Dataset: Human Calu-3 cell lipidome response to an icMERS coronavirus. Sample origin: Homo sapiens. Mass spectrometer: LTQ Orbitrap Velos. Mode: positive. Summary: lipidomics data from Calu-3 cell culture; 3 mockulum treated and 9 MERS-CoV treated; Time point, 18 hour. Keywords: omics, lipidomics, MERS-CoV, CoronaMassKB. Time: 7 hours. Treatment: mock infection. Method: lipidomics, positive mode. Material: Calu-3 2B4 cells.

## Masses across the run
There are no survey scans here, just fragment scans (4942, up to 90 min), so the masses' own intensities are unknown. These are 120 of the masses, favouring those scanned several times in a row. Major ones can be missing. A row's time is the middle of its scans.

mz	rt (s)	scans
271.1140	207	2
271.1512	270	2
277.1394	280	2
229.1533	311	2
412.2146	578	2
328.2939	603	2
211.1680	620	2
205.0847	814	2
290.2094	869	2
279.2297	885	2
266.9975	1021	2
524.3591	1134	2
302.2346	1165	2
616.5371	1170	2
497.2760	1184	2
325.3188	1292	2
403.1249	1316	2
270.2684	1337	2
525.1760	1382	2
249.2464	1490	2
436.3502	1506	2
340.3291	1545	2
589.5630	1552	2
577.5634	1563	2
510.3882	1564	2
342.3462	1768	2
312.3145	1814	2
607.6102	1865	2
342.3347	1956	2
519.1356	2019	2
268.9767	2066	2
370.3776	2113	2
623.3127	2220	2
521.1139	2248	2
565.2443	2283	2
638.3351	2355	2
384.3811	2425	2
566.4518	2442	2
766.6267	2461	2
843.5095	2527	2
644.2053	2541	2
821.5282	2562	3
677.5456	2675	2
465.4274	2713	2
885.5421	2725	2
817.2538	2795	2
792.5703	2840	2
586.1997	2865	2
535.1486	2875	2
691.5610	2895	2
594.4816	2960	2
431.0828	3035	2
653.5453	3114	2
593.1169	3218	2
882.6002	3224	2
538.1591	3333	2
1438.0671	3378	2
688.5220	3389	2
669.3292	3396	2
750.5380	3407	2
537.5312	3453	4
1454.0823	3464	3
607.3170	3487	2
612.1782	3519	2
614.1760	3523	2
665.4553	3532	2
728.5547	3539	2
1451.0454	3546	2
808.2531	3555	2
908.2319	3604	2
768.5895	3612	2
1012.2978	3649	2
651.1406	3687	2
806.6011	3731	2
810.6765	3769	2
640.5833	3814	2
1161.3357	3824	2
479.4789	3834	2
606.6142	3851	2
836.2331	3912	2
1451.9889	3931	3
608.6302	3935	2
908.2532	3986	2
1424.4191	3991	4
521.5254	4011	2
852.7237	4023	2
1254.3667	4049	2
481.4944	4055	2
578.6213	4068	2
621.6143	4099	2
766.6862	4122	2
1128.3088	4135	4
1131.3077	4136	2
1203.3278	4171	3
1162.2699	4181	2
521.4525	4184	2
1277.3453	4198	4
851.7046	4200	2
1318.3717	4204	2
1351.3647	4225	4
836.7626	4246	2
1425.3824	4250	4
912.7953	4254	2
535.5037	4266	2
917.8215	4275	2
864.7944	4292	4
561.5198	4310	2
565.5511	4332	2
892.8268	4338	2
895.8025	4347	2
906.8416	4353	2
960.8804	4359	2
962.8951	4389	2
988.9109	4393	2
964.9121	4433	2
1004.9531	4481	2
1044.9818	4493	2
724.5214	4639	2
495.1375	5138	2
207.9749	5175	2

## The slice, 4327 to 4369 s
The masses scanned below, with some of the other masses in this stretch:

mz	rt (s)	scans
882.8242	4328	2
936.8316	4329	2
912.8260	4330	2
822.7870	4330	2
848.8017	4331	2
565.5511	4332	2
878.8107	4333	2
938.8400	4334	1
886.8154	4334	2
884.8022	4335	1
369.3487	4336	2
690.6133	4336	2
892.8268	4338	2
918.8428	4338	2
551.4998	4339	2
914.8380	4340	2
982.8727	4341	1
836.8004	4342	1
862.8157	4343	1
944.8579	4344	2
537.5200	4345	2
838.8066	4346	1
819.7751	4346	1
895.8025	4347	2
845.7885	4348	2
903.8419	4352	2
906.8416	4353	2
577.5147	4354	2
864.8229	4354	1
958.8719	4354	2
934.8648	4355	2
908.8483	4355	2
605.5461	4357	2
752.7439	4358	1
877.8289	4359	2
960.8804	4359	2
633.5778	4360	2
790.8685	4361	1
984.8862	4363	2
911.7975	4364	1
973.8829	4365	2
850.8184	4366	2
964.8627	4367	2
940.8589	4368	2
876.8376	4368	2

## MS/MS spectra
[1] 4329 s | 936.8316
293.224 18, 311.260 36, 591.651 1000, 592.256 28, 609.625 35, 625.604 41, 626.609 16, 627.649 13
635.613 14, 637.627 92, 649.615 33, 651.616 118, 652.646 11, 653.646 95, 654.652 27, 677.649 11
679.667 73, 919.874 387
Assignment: Best ion formula, uncertain: C61H110NO5+. A better scan would help confirm this.

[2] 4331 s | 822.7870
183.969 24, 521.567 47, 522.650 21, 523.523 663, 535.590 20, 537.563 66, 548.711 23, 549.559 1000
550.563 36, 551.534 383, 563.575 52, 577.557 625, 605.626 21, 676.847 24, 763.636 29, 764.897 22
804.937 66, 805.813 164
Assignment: Best ion formula, uncertain: C52H104NO5+.

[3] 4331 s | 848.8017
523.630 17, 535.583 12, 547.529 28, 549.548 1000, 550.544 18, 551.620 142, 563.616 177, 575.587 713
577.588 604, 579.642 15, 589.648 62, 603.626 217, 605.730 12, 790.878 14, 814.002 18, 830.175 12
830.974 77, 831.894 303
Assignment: Best ion formula, uncertain: C54H106NO5+.

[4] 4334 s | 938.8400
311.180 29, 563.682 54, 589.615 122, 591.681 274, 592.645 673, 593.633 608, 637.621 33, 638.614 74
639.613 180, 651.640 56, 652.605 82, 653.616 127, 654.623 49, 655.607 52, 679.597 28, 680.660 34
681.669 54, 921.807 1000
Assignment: Best ion formula, uncertain: C61H110NO5+. What was isolated is the M+2 isotope of that ion.

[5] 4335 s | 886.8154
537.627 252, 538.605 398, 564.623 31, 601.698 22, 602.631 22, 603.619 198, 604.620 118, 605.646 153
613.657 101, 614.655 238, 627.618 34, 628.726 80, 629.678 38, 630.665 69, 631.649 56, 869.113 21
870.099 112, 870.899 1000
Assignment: Best ion formula, uncertain: C57H108NO5+. A better scan would help confirm this.

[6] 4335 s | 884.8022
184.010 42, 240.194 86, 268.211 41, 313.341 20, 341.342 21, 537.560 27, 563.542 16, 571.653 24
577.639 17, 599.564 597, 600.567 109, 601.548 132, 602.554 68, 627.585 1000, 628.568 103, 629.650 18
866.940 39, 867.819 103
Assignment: Best ion formula, uncertain: C55H107NNaO5+. This ion alone may not settle the call.

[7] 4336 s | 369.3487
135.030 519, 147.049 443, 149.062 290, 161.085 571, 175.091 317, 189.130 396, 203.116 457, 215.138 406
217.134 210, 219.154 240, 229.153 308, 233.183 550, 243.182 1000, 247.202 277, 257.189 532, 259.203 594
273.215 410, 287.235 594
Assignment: Composition C27H45+; not identified further. A better scan would help confirm this. Much of the strong signal is not assigned to this ion.

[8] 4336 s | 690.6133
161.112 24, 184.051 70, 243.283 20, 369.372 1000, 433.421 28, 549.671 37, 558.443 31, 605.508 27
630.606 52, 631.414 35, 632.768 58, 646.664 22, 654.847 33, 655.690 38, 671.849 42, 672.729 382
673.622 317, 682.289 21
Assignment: A weak lead: CE 20:4, C47H76O2, [M+NH4]+. A better scan would help confirm this.
Peak assignments: 369.372 = C24H49O2+

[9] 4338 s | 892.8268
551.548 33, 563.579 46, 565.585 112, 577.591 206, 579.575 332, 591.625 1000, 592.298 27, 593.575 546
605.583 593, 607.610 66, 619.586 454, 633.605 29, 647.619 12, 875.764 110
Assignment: Composition C56H110NO6+; not identified further. A better scan would help confirm this.

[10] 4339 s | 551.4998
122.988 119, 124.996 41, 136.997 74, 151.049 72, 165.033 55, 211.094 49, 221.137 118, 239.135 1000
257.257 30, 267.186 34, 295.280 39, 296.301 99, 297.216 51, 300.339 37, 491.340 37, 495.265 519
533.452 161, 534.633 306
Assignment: Composition C35H67O4+; not identified further. A better scan would help confirm this.

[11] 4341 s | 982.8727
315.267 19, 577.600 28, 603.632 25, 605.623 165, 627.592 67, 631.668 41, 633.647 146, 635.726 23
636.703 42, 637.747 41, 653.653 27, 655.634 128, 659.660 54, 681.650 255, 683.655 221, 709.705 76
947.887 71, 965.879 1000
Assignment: Best ion formula, uncertain: C63H116NO6+.

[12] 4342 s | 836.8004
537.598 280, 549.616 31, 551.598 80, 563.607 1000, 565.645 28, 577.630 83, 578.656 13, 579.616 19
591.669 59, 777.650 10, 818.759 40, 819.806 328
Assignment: Best ion formula, uncertain: C53H106NO5+. Much of the strong signal is not assigned to this ion.

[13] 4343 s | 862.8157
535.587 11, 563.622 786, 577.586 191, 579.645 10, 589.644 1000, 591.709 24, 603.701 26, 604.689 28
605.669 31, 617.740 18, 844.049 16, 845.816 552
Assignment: Best ion formula, uncertain: C55H108NO5+. A better scan would help confirm this.

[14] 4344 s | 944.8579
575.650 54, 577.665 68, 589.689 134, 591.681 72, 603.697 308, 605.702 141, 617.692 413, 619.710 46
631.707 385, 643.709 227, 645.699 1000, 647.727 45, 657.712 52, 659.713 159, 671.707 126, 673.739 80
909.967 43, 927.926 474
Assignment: Best ion formula, uncertain: C60H114NO6+.

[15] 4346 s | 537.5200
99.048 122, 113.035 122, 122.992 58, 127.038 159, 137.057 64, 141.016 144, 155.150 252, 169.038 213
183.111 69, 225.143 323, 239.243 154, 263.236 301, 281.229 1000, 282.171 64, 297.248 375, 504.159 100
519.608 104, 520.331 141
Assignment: By mass alone: 113.035 C4H5N2O2+.

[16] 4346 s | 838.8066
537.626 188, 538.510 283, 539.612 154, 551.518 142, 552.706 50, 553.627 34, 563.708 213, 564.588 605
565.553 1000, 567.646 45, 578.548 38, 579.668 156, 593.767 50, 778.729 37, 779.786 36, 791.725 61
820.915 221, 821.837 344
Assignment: Best ion formula, uncertain: C53H106NO5+. What was isolated is the M+2 isotope of that ion.

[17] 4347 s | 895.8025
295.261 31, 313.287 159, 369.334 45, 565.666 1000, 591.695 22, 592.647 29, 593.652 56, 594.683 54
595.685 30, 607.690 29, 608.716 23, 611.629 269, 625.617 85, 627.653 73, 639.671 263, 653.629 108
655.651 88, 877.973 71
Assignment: Composition C59H107O5+; not identified further. A better scan would help confirm this.

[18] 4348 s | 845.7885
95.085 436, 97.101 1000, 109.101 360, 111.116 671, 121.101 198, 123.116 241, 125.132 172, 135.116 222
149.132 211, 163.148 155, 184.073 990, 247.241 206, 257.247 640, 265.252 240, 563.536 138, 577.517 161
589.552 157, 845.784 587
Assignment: By mass alone: 163.148 C12H19+, 149.132 C11H17+, 135.116 C10H15+, 125.132 C9H17+, 123.116 C9H15+, 121.101 C9H13+, 111.116 C8H15+, 109.101 C8H13+, 97.101 C7H13+, 95.085 C7H11+.

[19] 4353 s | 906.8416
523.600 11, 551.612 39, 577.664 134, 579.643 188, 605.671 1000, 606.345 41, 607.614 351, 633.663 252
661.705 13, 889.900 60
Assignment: Best ion formula, uncertain: C57H112NO6+. A better scan would help confirm this.

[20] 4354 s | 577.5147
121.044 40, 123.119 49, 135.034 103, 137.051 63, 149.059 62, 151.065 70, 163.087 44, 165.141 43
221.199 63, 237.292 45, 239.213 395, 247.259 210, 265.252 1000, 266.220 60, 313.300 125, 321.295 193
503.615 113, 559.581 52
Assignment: Best ion formula, uncertain: C37H69O4+.

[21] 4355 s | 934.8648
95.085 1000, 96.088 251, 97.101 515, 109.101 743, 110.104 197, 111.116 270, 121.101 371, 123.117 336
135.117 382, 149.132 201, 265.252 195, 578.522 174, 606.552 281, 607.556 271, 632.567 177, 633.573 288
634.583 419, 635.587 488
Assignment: Best ion formula, uncertain: C59H114NO6+.

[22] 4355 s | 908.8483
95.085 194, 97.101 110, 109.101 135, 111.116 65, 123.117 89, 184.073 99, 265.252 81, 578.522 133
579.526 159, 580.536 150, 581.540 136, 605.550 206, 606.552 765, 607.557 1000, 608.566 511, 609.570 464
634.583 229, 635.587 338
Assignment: Best ion formula, uncertain: C57H112NO6+. What was isolated is the M+2 isotope of that ion.

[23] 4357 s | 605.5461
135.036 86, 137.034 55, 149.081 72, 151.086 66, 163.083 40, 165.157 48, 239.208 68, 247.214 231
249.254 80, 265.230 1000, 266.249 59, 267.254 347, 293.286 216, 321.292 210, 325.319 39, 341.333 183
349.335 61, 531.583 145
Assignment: Best ion formula, uncertain: C39H73O4+. A better scan would help confirm this.

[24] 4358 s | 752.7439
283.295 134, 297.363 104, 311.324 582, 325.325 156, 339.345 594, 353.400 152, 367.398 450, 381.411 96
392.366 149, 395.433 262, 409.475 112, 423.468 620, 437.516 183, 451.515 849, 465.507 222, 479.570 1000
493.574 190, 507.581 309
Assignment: Best ion formula, uncertain: C48H98NO4+. A better scan would help confirm this. Much of the strong signal is not assigned to this ion.

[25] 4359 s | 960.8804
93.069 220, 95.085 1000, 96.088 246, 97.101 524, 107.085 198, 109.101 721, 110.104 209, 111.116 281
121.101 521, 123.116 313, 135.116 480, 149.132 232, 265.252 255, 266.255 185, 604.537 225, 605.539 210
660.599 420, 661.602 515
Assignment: Best ion formula, uncertain: C61H116NO6+.

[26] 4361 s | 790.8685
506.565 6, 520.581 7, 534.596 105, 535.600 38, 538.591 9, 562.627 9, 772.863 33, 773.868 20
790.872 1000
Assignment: Tentatively N,N-dioctadecyloctadecan-1-amine oxide, CCCCCCCCCCCCCCCCCC[N+]([O-])(CCCCCCCCCCCCCCCCCC)CCCCCCCCCCCCCCCCCC or a related isomer (C54H111NO, [M+H]+).
Peak assignments: 506.565 = C35H72N+; 520.581 = C36H74N+; 534.596 = C37H76N+; 538.591 = C36H76NO+; 562.627 = C39H80N+; 772.863 = C54H110N+; 790.872 = C54H112NO+ precursor

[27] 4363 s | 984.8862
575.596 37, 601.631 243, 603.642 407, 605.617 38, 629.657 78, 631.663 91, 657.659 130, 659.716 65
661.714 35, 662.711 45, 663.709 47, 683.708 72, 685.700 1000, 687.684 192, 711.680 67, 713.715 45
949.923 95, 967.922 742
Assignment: Best ion formula, uncertain: C63H118NO6+. A better scan would help confirm this.

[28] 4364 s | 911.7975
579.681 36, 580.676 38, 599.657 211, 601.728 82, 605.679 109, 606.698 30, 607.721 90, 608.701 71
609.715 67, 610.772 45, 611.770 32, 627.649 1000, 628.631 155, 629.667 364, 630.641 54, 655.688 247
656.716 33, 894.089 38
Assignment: Composition C57H108NaO6+; not identified further. A better scan would help confirm this.

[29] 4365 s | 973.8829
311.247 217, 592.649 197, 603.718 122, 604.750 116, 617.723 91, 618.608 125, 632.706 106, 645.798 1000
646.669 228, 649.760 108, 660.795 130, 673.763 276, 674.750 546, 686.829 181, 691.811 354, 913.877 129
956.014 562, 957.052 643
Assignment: Best ion formula, uncertain: C61H117N2O6+. This ion alone may not settle the call.

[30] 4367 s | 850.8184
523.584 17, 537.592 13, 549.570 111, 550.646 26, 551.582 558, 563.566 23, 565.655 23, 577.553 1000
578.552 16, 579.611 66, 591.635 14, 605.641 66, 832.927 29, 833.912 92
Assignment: Best ion formula, uncertain: C54H108NO5+. A better scan would help confirm this.
Peak assignments: 577.553 = C38H73O3+

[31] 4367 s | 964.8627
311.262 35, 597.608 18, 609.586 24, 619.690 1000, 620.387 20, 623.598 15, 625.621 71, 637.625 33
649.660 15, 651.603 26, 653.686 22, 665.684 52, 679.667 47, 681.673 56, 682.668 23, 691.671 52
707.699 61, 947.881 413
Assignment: Best ion formula, uncertain: C63H114NO5+. A better scan would help confirm this.

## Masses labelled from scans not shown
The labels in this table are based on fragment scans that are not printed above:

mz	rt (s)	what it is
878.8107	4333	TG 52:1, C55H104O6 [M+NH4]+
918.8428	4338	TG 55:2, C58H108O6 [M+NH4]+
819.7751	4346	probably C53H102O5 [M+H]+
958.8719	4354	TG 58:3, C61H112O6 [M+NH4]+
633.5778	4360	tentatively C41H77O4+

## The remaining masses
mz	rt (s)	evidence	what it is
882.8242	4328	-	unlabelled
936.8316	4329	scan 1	tentatively C61H110NO5+
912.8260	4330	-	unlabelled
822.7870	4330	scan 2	tentatively C52H104NO5+
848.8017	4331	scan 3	tentatively C54H106NO5+
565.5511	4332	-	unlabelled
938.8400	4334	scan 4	perhaps an isotope peak of C61H110NO5+
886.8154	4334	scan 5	tentatively C57H108NO5+
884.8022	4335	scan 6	tentatively C55H107NNaO5+
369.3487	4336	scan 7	probably C27H45+ (the spectrum may be mixed)
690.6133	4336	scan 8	tentatively CE 20:4, C47H76O2 [M+NH4]+
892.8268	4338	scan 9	probably C56H110NO6+
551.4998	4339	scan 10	probably C35H67O4+
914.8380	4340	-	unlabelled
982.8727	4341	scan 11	tentatively C63H116NO6+
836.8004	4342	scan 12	tentatively C53H106NO5+ (the spectrum may be mixed)
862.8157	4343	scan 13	tentatively C55H108NO5+
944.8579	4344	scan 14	tentatively C60H114NO6+
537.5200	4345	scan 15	unlabelled
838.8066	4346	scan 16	perhaps an isotope peak of C53H106NO5+
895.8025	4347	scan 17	probably C59H107O5+
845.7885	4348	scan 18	unlabelled
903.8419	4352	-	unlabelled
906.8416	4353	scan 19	tentatively C57H112NO6+
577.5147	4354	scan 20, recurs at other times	tentatively C37H69O4+ (perhaps background, or a peak's tail)
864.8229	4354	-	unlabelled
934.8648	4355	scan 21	perhaps an isotope peak of C59H114NO6+
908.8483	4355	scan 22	perhaps an isotope peak of C57H112NO6+
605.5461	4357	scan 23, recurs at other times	tentatively C39H73O4+ (perhaps background, or a peak's tail)
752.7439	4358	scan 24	tentatively C48H98NO4+ (the spectrum may be mixed)
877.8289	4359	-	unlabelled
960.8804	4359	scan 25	perhaps an isotope peak of C61H116NO6+
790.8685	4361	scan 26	tentatively N,N-dioctadecyloctadecan-1-amine oxide or an isomer, C54H111NO [M+H]+, usually a lab contaminant
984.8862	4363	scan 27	tentatively C63H118NO6+
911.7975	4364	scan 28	probably C57H108NaO6+
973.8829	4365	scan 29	tentatively C61H117N2O6+
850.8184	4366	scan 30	tentatively C54H108NO5+
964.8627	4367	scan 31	tentatively C63H114NO5+
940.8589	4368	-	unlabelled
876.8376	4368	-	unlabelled